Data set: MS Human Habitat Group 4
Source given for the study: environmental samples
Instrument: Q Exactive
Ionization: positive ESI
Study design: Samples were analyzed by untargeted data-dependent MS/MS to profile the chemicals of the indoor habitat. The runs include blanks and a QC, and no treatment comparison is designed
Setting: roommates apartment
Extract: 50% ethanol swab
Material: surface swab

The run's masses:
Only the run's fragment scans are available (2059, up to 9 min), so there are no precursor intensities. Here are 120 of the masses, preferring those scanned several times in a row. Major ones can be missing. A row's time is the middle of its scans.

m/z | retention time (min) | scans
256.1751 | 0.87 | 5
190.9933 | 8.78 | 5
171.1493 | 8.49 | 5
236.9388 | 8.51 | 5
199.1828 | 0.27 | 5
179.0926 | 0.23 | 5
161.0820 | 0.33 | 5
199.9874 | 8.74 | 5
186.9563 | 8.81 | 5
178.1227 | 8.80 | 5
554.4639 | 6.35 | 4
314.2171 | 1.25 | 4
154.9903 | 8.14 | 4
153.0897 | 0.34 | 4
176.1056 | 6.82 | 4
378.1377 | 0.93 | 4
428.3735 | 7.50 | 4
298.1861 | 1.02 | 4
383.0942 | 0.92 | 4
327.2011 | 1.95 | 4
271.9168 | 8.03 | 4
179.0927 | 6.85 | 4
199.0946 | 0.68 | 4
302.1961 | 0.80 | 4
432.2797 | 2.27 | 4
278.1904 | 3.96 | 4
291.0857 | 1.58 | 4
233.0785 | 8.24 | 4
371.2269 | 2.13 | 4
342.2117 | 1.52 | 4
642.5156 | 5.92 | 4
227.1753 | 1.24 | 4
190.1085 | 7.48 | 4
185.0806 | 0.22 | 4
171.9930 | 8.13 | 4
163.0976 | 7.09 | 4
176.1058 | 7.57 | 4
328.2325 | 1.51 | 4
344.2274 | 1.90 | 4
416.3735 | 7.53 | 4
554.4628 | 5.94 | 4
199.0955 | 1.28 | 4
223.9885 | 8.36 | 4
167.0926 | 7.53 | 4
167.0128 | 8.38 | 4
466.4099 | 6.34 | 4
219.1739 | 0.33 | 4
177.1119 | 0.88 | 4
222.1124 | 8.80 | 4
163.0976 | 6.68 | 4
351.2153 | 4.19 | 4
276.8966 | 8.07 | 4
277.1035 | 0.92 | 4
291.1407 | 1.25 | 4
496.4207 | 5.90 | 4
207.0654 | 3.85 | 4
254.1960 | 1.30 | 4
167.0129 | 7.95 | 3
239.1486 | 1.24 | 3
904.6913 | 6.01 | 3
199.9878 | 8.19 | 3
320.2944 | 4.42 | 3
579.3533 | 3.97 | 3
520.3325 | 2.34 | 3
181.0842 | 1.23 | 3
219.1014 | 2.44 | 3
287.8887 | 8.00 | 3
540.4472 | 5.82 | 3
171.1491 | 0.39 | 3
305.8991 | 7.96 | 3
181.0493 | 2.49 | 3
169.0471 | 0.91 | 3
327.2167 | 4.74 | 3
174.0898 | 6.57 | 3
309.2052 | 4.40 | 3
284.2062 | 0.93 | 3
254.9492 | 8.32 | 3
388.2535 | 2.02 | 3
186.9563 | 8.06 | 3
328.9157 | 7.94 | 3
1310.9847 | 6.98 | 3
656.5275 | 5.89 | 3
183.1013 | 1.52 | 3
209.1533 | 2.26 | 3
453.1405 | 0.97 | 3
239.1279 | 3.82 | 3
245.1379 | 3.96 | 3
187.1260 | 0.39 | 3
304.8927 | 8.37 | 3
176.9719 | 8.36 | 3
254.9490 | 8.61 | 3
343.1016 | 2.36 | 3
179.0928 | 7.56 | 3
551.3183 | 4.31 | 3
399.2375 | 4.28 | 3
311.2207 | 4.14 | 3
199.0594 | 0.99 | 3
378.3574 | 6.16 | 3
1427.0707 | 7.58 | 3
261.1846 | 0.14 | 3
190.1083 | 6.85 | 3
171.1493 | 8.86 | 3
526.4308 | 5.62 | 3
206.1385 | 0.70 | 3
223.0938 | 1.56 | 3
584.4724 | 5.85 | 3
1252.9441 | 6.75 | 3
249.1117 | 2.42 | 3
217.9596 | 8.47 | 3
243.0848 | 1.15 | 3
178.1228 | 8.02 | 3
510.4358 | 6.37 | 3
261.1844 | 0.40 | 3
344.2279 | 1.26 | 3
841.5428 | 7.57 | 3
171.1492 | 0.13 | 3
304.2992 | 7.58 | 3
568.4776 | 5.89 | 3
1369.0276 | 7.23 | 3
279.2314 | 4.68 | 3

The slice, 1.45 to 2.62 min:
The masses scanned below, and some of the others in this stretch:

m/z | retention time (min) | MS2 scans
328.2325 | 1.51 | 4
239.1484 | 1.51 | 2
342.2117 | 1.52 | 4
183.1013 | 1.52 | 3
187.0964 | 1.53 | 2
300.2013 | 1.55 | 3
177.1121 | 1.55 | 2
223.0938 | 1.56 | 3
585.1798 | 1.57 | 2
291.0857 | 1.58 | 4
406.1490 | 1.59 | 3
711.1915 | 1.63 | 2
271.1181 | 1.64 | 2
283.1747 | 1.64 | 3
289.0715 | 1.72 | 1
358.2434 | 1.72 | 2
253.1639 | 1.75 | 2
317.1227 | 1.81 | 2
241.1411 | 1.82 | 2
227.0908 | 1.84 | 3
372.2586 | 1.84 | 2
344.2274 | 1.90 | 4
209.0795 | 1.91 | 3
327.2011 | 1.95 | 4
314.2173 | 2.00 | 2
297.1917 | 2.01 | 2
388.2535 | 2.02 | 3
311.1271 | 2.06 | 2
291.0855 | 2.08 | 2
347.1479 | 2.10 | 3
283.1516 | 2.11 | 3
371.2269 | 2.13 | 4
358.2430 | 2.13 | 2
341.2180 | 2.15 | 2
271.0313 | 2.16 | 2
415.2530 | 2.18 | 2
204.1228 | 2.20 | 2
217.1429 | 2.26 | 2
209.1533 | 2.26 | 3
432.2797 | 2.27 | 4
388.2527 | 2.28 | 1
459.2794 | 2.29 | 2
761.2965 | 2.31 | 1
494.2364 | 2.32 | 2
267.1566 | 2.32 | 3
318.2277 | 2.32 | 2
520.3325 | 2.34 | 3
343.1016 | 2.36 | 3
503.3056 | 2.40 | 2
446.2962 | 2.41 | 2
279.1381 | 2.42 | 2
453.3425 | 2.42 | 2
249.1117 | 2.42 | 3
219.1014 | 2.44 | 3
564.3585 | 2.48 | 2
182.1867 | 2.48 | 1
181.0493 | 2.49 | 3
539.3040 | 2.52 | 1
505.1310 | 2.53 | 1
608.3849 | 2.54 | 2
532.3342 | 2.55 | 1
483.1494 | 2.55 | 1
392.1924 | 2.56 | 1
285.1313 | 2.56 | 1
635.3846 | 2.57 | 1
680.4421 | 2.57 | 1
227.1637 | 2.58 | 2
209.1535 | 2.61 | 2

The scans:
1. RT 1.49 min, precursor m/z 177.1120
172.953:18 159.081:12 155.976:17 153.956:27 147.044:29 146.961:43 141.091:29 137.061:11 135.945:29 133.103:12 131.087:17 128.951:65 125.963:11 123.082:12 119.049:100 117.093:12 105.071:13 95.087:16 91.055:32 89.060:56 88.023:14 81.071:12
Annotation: Best ion formula, uncertain: C8H17O4+. Some main peaks are unassigned, so the spectrum may be mixed.

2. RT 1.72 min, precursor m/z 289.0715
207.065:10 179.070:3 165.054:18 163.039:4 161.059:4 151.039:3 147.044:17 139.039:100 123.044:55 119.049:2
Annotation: C15H13O6+; most likely C15H12O6 as [M+H]+. No structure assigned. Estimated probability 0.80. Class: Flavonoids.
Peak assignments: 207.065: C11H11O4+ (loss of C4H2O2); 165.054: C9H9O3+; 161.059: C10H9O2+; 147.044: C9H7O2+; 139.039: C7H7O3+; 123.044: C7H7O2+
Ranked candidates: O=C1C=CC(C2Oc3cc(O)cc(O)c3CC2O)=CC1=O as [M+H]+, p=0.18; Epigallocatechin, Oc1cc(O)c2c(c1)OC(c1cc(O)c(O)c(O)c1)C(O)C2 as [M+H-H2O]+, p=0.05; Oc1ccc2c(c1)OC1c3c(O)cc(O)cc3OC2C1O as [M+H]+, p=0.03; none of these, p=0.74

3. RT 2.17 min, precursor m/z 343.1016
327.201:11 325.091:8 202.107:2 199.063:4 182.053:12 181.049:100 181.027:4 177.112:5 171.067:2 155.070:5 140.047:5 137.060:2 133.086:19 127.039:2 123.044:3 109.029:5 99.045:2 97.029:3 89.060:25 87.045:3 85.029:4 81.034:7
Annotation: [M+H-H2O]+ of C15H20O10; a weak lead is COc1cc(C(=O)OCC2OC(O)C(O)C(O)C2O)cc(OC)c1O or something close to it. Estimated probability 0.51.
Peak assignments: 325.091: C15H17O8+ (loss of H2O); 181.049: C9H9O4+; 155.070: C8H11O3+; 109.029: C6H5O2+; 89.060: C4H9O2+; 85.029: C4H5O2+; 81.034: C5H5O+
Ranked candidates for C15H20O10 [M+H-H2O]+: COc1cc(C(=O)OCC2OC(O)C(O)C(O)C2O)cc(OC)c1O, p=0.37; Benzoic acid + 1O, 2MeO, O-Hex, COc1cc(C(=O)OC2OC(CO)C(O)C(O)C2O)cc(OC)c1O, p=0.09; none of these, p=0.54

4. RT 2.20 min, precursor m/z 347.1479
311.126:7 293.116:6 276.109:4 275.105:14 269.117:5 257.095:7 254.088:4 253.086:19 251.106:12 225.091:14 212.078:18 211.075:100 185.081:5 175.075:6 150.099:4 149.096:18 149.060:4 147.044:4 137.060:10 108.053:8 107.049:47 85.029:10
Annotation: [M+H]+ of C19H22O6; a weak lead is Oc1ccc2cc1-c1cc(ccc1O)CC(O)C(O)CC(O)C(O)C2 or something close to it. Estimated probability 0.51.
Peak assignments: 311.126: C19H19O4+ (loss of 2 H2O); 275.105: C19H15O2+; 269.117: C17H17O3+ (loss of C2H6O3); 257.095: C19H13O+; 253.086: C16H13O3+; 251.106: C17H15O2+; 225.091: C15H13O2+; 211.075: C14H11O2+; 185.081: C9H13O4+; 175.075: C11H11O2+; 149.096: C10H13O+; 147.044: C9H7O2+; 137.060: C8H9O2+; 107.049: C7H7O+; 85.029: C4H5O2+
Ranked candidates for C19H22O6 [M+H]+: Oc1ccc2cc1-c1cc(ccc1O)CC(O)C(O)CC(O)C(O)C2, p=0.35; Oc1ccc2cc1-c1cc(ccc1O)CC(O)C(O)C(O)CC(O)C2, p=0.10; none of these, p=0.55

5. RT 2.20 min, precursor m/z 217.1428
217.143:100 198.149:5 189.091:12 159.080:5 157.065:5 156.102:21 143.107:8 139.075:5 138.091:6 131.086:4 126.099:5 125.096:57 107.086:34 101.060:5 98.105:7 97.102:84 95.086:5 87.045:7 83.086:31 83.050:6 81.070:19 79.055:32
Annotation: Tentatively the lipid MG 8:1 (C11H20O4, [M+H]+). Estimated probability 0.51.
Peak assignments: 217.143: C11H21O4+ precursor; 143.107: C8H15O2+ (loss of C3H6O2); 139.075: C8H11O2+; 131.086: C10H11+; 125.096: C8H13O+ (loss of C3H8O3); 107.086: C8H11+; 101.060: C5H9O2+; 97.102: C7H13+; 95.086: C7H11+; 87.045: C4H7O2+; 83.086: C6H11+; 83.050: C5H7O+; 81.070: C6H9+; 79.055: C6H7+

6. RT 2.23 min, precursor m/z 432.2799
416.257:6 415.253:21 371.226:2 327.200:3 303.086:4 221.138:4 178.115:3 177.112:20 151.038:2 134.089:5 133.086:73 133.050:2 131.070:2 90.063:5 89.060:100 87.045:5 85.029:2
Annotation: [M+NH4]+ of C18H38O10, probably Nonaethylene glycol, OCCOCCOCCOCCOCCOCCOCCOCCOCCO. Estimated probability 0.87. Class: Organooxygen compounds.
Peak assignments: 415.253: C18H39O10+ (loss of NH3); 89.060: C4H9O2+ (*CCOCCO); 87.045: C4H7O2+
Ranked candidates for C18H38O10 [M+NH4]+: Nonaethylene glycol, OCCOCCOCCOCCOCCOCCOCCOCCOCCO, p=0.87; none of these, p=0.13

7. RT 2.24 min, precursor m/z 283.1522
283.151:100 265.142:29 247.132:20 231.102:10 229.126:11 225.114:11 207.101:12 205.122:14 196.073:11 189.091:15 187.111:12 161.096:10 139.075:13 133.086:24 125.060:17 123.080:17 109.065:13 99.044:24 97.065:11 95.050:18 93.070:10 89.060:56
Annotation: Losses from the precursor: H2O to 265.142, 2 H2O to 247.132. By mass alone: 125.060 C7H9O2+, 123.080 C8H11O+, 99.044 C5H7O2+, 97.065 C6H9O+, 93.070 C7H9+, 89.060 C4H9O2+. Formula: undetermined. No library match.

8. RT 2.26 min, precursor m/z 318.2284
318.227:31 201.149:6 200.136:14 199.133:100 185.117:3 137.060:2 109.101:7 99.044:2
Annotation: By mass alone: 109.101 C8H13+. Tentative formulas, best first: C16H32NO5+, score 0.29. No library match.

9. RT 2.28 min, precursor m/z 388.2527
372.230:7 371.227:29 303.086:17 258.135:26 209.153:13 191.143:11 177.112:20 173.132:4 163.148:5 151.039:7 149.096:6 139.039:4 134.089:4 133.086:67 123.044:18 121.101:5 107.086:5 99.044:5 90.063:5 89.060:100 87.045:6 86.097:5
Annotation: [M+NH4]+ of C16H34O9; best candidate, uncertain: Octaethylene glycol, OCCOCCOCCOCCOCCOCCOCCOCCO. Estimated probability 0.61.
Peak assignments: 371.227: C16H35O9+ (loss of NH3); 209.153: C13H21O2+; 191.143: C13H19O+; 173.132: C13H17+; 163.148: C12H19+; 151.039: C8H7O3+; 149.096: C10H13O+; 139.039: C7H7O3+; 123.044: C7H7O2+; 121.101: C9H13+; 107.086: C8H11+; 99.044: C5H7O2+; 89.060: C4H9O2+; 87.045: C4H7O2+
Ranked candidates for C16H34O9 [M+NH4]+: Octaethylene glycol, OCCOCCOCCOCCOCCOCCOCCOCCO, p=0.61; none of these, p=0.39

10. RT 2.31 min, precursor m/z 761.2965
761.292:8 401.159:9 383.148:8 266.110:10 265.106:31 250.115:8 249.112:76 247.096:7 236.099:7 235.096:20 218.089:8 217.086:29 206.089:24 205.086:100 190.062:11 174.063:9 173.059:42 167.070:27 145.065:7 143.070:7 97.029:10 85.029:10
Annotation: Best ion formula, uncertain: C33H49N2O18+. Estimated probability 0.68.
Peak assignments: 761.292: C33H49N2O18+ precursor; 401.159: C22H25O7+; 383.148: C22H23O6+; 265.106: C14H17O5+; 249.112: C14H17O4+; 247.096: C14H15O4+; 235.096: C13H15O4+; 217.086: C13H13O3+; 205.086: C12H13O3+; 190.062: C11H10O3+•; 173.059: C11H9O2+; 167.070: C9H11O3+; 145.065: C10H9O+; 143.070: C7H11O3+; 97.029: C5H5O2+; 85.029: C4H5O2+

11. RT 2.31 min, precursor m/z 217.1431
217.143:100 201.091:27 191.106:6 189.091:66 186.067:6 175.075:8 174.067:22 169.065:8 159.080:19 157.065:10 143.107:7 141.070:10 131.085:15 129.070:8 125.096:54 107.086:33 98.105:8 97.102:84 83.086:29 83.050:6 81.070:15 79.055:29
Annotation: C11H21O4+; most likely C11H20O4 as [M+H]+. No structure assigned. Estimated probability 0.81.
Peak assignments: 217.143: C11H21O4+ precursor; 143.107: C8H15O2+ (loss of C3H6O2); 131.085: C10H11+; 129.070: C10H9+; 125.096: C8H13O+ (loss of C3H8O3); 107.086: C8H11+; 97.102: C7H13+; 83.086: C6H11+; 83.050: C5H7O+; 81.070: C6H9+; 79.055: C6H7+

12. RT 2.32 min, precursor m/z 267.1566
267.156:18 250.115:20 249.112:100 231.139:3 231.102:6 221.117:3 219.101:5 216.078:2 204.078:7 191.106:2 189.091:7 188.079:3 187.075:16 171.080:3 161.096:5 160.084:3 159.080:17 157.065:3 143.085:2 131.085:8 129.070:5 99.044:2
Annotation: Best ion formula, uncertain: C13H24NaO4+. A better scan would help confirm this. Some main peaks are unassigned, so the spectrum may be mixed.

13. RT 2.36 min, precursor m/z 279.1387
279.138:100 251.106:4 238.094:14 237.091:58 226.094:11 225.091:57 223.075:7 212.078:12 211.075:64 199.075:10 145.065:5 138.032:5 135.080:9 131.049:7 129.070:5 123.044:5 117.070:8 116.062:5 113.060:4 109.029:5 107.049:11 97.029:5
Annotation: C19H19O2+; most likely C19H18O2 as [M+H]+. No structure assigned. Estimated probability 0.89.
Peak assignments: 279.138: C19H19O2+ precursor; 251.106: C17H15O2+ (loss of C2H4); 237.091: C16H13O2+ (loss of C3H6); 225.091: C15H13O2+ (loss of C4H6); 223.075: C15H11O2+ (loss of C4H8); 211.075: C14H11O2+ (loss of C5H8); 199.075: C13H11O2+ (loss of C6H8); 145.065: C10H9O+; 135.080: C9H11O+; 131.049: C9H7O+; 129.070: C10H9+; 123.044: C7H7O2+; 117.070: C9H9+; 113.060: C6H9O2+; 109.029: C6H5O2+; 107.049: C7H7O+; 97.029: C5H5O2+

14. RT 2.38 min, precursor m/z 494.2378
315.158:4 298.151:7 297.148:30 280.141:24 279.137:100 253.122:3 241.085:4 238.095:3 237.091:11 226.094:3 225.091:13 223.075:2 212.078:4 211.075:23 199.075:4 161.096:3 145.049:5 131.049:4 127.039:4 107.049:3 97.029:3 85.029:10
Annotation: C25H36NO9+; most likely C25H32O9 as [M+NH4]+. No structure assigned.

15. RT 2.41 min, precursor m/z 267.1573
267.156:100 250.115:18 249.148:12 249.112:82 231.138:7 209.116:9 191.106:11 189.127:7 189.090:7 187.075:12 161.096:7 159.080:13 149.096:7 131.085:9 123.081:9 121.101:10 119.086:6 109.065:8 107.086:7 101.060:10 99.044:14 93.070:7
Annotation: Losses from the precursor: H2O to 249.148. By mass alone: 131.085 C10H11+, 123.081 C8H11O+, 121.101 C9H13+, 119.086 C9H11+, 109.065 C7H9O+, 101.060 C5H9O2+, 99.044 C5H7O2+. Formula: undetermined. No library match.

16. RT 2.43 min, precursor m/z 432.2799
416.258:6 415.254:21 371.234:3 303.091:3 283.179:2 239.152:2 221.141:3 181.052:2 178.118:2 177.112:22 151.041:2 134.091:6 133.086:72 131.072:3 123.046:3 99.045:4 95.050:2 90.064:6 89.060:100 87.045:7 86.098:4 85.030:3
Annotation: [M+NH4]+ of C18H38O10, probably Nonaethylene glycol, OCCOCCOCCOCCOCCOCCOCCOCCOCCO. Estimated probability 0.86. Class: Organooxygen compounds.
Peak assignments: 415.254: C18H39O10+ (loss of NH3); 89.060: C4H9O2+ (*CCOCCO)
Ranked candidates for C18H38O10 [M+NH4]+: Nonaethylene glycol, OCCOCCOCCOCCOCCOCCOCCOCCOCCO, p=0.86; none of these, p=0.14

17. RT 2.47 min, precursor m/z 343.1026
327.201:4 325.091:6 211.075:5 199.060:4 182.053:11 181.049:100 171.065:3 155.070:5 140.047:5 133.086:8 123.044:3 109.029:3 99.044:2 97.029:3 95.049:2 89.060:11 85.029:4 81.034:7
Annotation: [M+H-H2O]+ of C15H20O10; a weak lead is COc1cc(C(=O)OCC2OC(O)C(O)C(O)C2O)cc(OC)c1O or something close to it. Estimated probability 0.51.
Peak assignments: 325.091: C15H17O8+ (loss of H2O); 211.075: C14H11O2+; 199.060: C9H11O5+; 181.049: C9H9O4+; 155.070: C8H11O3+; 89.060: C4H9O2+; 81.034: C5H5O+
Ranked candidates for C15H20O10 [M+H-H2O]+: COc1cc(C(=O)OCC2OC(O)C(O)C(O)C2O)cc(OC)c1O, p=0.37; Benzoic acid + 1O, 2MeO, O-Hex, COc1cc(C(=O)OC2OC(CO)C(O)C(O)C2O)cc(OC)c1O, p=0.09; none of these, p=0.54

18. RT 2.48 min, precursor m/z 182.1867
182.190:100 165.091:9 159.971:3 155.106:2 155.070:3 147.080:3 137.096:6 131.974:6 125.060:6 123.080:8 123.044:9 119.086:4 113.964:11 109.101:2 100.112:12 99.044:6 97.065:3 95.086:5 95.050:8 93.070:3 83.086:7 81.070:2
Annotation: Formula: undetermined. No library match.

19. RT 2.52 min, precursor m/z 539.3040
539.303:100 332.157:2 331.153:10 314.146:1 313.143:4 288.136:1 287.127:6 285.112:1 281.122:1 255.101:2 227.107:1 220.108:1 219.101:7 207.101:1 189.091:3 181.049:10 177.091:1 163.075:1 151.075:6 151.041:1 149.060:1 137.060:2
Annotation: Best ion formula, uncertain: C23H48NaO12+. Another ion of the same compound would help confirm this. Estimated probability 0.68.
Peak assignments: 539.303: C23H48NaO12+ precursor; 287.127: C17H19O4+; 255.101: C16H15O3+; 227.107: C15H15O2+; 219.101: C13H15O3+; 207.101: C12H15O3+; 189.091: C12H13O2+; 181.049: C9H9O4+; 177.091: C11H13O2+; 163.075: C10H11O2+; 151.075: C9H11O2+; 149.060: C9H9O2+; 137.060: C8H9O2+

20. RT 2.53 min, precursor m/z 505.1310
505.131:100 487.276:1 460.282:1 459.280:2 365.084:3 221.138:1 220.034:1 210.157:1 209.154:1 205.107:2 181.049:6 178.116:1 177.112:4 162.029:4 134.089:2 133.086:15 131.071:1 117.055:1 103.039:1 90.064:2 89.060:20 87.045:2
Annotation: C22H26NaO12+; most likely C22H26O12 as [M+Na]+. No structure assigned. Estimated probability 0.99. Class: Tannins.
Peak assignments: 505.131: C22H26NaO12+ precursor; 365.084: C15H18NaO9+; 205.107: C9H17O5+; 181.049: C9H9O4+; 162.029: C7H7NaO3+•; 103.039: C4H7O3+; 89.060: C4H9O2+; 87.045: C4H7O2+
Ranked candidates for C22H26O12 [M+Na]+: 4-Hydroxy-2-methoxyphenol 1-O-(6-O-syringoyl)glucoside, COc1cc(O)ccc1OC1OC(COC(=O)c2cc(OC)c(O)c(OC)c2)C(O)C(O)C1O, p=0.10; COc1cc(OC2OC(COC(=O)c3cc(OC)c(O)c(OC)c3)C(O)C(O)C2O)ccc1O, p=0.07; none of these, p=0.83

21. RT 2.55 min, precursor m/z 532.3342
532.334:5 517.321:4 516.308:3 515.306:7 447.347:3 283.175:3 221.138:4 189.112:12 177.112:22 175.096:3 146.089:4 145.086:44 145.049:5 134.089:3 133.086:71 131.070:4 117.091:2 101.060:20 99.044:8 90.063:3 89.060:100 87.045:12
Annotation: [M+NH4]+ of C23H46O12; best candidate, uncertain: CCOC(=O)CCOCCOCCOCCOCCOCCOCCOCCOCCOCCO. Estimated probability 0.63. Class: Carboxylic acids and derivatives.
Peak assignments: 532.334: C23H50NO12+ precursor; 515.306: C23H47O12+ (loss of NH3); 189.112: C9H17O4+; 145.086: C7H13O3+; 145.049: C6H9O4+; 131.070: C6H11O3+; 101.060: C5H9O2+; 99.044: C5H7O2+; 89.060: C4H9O2+; 87.045: C4H7O2+
Ranked candidates for C23H46O12 [M+NH4]+: CCOC(=O)CCOCCOCCOCCOCCOCCOCCOCCOCCOCCO, p=0.63; OCCOCCOCCOCCOCCOCCOCCOCCOCCOCCOCC1CO1, p=0.06; none of these, p=0.31

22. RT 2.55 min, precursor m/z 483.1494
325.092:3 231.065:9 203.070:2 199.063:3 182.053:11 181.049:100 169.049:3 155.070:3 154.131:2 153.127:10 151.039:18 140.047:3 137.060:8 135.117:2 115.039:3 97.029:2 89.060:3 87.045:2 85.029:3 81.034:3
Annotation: Appears at about the same time as scan 20, and the two masses fit one molecule, C22H26O12, as [M+Na]+ there and [M+H]+ here. The ion is then C22H27O12+.
Peak assignments: 231.065: C13H11O4+; 181.049: C9H9O4+; 153.127: C10H17O+; 151.039: C8H7O3+; 137.060: C8H9O2+
Ranked candidates for C22H26O12 [M+H]+: COc1cc(OC2OC(COC(=O)c3cc(OC)c(O)c(OC)c3)C(O)C(O)C2O)ccc1O, p=0.13; 4-Hydroxy-2-methoxyphenol 1-O-(6-O-syringoyl)glucoside, COc1cc(O)ccc1OC1OC(COC(=O)c2cc(OC)c(O)c(OC)c2)C(O)C(O)C1O, p=0.07; none of these, p=0.80

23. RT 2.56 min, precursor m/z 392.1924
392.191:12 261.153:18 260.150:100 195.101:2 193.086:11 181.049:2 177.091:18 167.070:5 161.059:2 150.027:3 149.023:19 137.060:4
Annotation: Likely magnesium adduct ion: MgC16H33N2O5Cl+. Estimated probability 0.54.

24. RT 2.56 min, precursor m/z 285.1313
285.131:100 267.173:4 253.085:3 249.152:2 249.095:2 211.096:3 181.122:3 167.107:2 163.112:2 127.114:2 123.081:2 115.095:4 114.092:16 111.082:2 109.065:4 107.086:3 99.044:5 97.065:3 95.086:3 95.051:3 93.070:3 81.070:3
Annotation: By mass alone: 123.081 C8H11O+, 114.092 C6H12NO+, 109.065 C7H9O+, 107.086 C8H11+, 99.044 C5H7O2+, 97.065 C6H9O+, 95.086 C7H11+, 93.070 C7H9+, 81.070 C6H9+. Formula: undetermined. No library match.

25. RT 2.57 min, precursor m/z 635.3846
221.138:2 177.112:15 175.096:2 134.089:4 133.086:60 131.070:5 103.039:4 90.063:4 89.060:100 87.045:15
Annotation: [M+H]+ of C28H58O15, probably HO-PEG14-OH, OCCOCCOCCOCCOCCOCCOCCOCCOCCOCCOCCOCCOCCOCCO. Estimated probability 0.83.
Peak assignments: 131.070: C6H11O3+; 89.060: C4H9O2+ (*CCOCCO); 87.045: C4H7O2+
Ranked candidates for C28H58O15 [M+H]+: HO-PEG14-OH, OCCOCCOCCOCCOCCOCCOCCOCCOCCOCCOCCOCCOCCOCCO, p=0.83; none of these, p=0.17

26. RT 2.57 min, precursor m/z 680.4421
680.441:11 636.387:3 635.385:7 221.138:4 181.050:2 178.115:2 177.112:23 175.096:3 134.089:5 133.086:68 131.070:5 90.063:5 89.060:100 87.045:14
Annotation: C30H66NO15+; most likely C30H62O15 as [M+NH4]+. No structure assigned. Estimated probability 0.87. Class: Organooxygen compounds.
Peak assignments: 680.441: C30H66NO15+ precursor; 635.385: C28H59O15+ (loss of C2H7N); 221.138: C10H21O5+; 131.070: C6H11O3+; 89.060: C4H9O2+; 87.045: C4H7O2+
Ranked candidates for C30H62O15 [M+NH4]+: CCOCCOCCOCCOCCOCCOCCOCCOCCOCCOCCOCCOCCOCCOCCO, p=0.43; OCCOCCOCCOCCOCCOCCOCCCCOCCOCCOCCOCCOCCOCCOCCO, p=0.17; none of these, p=0.40

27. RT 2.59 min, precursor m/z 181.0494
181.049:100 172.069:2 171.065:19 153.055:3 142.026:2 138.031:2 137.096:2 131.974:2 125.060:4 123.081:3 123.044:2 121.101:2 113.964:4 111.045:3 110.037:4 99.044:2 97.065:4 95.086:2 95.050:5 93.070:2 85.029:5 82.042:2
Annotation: [M+H-H2O]+ of C9H10O5; best candidate, uncertain: Syringic acid, COc1cc(C(=O)O)cc(OC)c1O. Estimated probability 0.57.
Peak assignments: 181.049: C9H9O4+ precursor; 153.055: C8H9O3+ (loss of CO); 142.026: C6H6O4+•; 138.031: C7H6O3+•; 125.060: C7H9O2+ (loss of C2O2); 123.044: C7H7O2+ (loss of C2H2O2); 111.045: C6H7O2+ (loss of C3H2O2); 110.037: C6H6O2+•; 99.044: C5H7O2+ (loss of C4H2O2); 97.065: C6H9O+ (loss of C3O3); 95.050: C6H7O+ (loss of C3H2O3); 93.070: C7H9+ (loss of C2O4); 85.029: C4H5O2+ (loss of C5H4O2)
Ranked candidates for C9H10O5 [M+H-H2O]+: Syringic acid, COc1cc(C(=O)O)cc(OC)c1O, p=0.57; 3-Hydroxy-4,5-dimethoxybenzoic acid, COc1cc(C(=O)O)cc(O)c1OC, p=0.04; none of these, p=0.39

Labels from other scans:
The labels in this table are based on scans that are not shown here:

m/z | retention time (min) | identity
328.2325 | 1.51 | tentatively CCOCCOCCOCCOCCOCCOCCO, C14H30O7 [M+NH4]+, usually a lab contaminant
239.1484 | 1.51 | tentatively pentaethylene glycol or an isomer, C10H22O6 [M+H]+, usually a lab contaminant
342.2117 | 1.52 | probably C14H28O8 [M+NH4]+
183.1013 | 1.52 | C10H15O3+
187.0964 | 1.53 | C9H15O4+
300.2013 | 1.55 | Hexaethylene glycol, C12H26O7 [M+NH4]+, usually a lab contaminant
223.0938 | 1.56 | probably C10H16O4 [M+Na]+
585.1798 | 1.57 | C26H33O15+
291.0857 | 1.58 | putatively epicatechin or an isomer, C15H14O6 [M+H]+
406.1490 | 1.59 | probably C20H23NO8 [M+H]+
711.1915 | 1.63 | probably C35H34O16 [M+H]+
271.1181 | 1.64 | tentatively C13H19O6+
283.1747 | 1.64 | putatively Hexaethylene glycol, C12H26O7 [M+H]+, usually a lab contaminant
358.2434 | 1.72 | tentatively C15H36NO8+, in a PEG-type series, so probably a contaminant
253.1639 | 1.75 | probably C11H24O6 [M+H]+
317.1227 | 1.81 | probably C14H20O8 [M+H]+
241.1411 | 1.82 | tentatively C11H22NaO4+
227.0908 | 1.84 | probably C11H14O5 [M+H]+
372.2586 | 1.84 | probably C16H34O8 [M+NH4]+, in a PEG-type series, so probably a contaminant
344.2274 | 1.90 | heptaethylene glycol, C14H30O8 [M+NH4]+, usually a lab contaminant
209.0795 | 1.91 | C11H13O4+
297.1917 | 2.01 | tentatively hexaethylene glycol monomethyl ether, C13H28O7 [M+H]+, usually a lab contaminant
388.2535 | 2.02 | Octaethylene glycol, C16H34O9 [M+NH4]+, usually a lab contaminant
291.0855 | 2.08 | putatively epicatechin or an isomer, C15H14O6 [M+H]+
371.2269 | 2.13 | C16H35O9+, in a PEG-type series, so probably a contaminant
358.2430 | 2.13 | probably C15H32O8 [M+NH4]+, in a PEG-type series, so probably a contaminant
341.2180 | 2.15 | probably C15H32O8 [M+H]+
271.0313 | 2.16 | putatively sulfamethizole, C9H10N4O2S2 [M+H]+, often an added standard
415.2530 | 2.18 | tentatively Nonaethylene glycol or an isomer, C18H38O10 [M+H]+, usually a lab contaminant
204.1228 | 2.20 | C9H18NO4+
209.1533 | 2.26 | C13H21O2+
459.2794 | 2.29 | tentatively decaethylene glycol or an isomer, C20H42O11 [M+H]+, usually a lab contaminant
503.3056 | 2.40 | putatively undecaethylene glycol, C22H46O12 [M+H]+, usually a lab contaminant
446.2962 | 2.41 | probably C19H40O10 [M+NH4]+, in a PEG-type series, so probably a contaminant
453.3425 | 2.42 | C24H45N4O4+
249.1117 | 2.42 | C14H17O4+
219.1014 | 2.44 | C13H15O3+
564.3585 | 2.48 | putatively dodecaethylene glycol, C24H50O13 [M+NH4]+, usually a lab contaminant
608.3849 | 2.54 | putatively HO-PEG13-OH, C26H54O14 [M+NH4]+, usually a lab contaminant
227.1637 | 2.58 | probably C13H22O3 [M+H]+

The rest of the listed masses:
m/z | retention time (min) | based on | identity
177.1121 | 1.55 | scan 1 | tentatively C8H17O4+ (the spectrum may be mixed)
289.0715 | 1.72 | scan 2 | probably C15H12O6 [M+H]+
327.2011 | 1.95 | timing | probably [M+H]+ of the molecule that gives 344.2274 (heptaethylene glycol), usually a lab contaminant
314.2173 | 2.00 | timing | probably [M+NH4]+ of the molecule that gives 297.1917 (tentatively hexaethylene glycol monomethyl ether), usually a lab contaminant
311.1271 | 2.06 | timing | probably [M+H-2H2O]+ of the molecule that gives 347.1479 (tentatively Oc1ccc2cc1-c1cc(ccc1O)CC(O)C(O)CC(O)C(O)C2 or an isomer)
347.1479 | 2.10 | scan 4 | tentatively Oc1ccc2cc1-c1cc(ccc1O)CC(O)C(O)CC(O)C(O)C2 or an isomer, C19H22O6 [M+H]+
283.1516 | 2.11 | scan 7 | unknown
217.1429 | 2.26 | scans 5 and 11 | tentatively MG 8:1, C11H20O4 [M+H]+
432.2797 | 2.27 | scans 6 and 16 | likely Nonaethylene glycol, C18H38O10 [M+NH4]+, usually a lab contaminant
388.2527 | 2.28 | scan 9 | tentatively Octaethylene glycol, C16H34O9 [M+NH4]+, usually a lab contaminant
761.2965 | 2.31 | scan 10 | tentatively C33H49N2O18+
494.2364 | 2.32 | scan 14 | probably C25H32O9 [M+NH4]+
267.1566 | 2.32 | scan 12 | tentatively C13H24NaO4+ (the spectrum may be mixed)
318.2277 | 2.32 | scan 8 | unknown
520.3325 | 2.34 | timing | probably [M+NH4]+ of the molecule that gives 503.3056 (putatively undecaethylene glycol), usually a lab contaminant
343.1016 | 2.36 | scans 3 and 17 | tentatively COc1cc(C(=O)OCC2OC(O)C(O)C(O)C2O)cc(OC)c1O or an isomer, C15H20O10 [M+H-H2O]+
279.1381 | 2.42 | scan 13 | probably C19H18O2 [M+H]+
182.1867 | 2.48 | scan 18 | unknown
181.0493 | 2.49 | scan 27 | tentatively Syringic acid, C9H10O5 [M+H-H2O]+
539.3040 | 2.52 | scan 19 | tentatively C23H48NaO12+
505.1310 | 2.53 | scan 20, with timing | probably [M+Na]+ of the molecule that gives 483.1494 (C22H26O12)
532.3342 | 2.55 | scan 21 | tentatively CCOC(=O)CCOCCOCCOCCOCCOCCOCCOCCOCCOCCO, C23H46O12 [M+NH4]+, usually a lab contaminant
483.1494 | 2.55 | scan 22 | probably C22H26O12 [M+H]+
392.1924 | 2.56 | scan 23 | probably a magnesium adduct ion
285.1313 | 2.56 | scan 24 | unknown
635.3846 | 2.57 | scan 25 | likely HO-PEG14-OH, C28H58O15 [M+H]+, usually a lab contaminant
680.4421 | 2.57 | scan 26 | probably C30H62O15 [M+NH4]+, in a PEG-type series, so probably a contaminant
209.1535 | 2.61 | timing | probably [M+H-H2O]+ of the molecule that gives 227.1637 (C13H22O3)

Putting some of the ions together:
- At 1.90 min, 2 masses probably come from one molecule, heptaethylene glycol (C14H30O8), usually a lab contaminant: 344.2274 [M+NH4]+ and 327.2011 [M+H]+.
- At 2.01 min, 2 masses probably come from one molecule, tentatively hexaethylene glycol monomethyl ether (C13H28O7), usually a lab contaminant: 297.1917 [M+H]+ and 314.2173 [M+NH4]+.
- At 2.10 min, 2 masses probably come from one molecule, tentatively Oc1ccc2cc1-c1cc(ccc1O)CC(O)C(O)CC(O)C(O)C2 or an isomer (C19H22O6): 347.1479 [M+H]+ and 311.1271 [M+H-2H2O]+.
- At 2.40 min, 2 masses probably come from one molecule, putatively undecaethylene glycol (C22H46O12), usually a lab contaminant: 503.3056 [M+H]+ and 520.3325 [M+NH4]+.
- At 2.55 min, 2 masses probably come from one molecule, C22H26O12: 483.1494 [M+H]+ and 505.1310 [M+Na]+.
- At 2.58 min, 2 masses probably come from one molecule, C13H22O3: 227.1637 [M+H]+ and 209.1535 [M+H-H2O]+.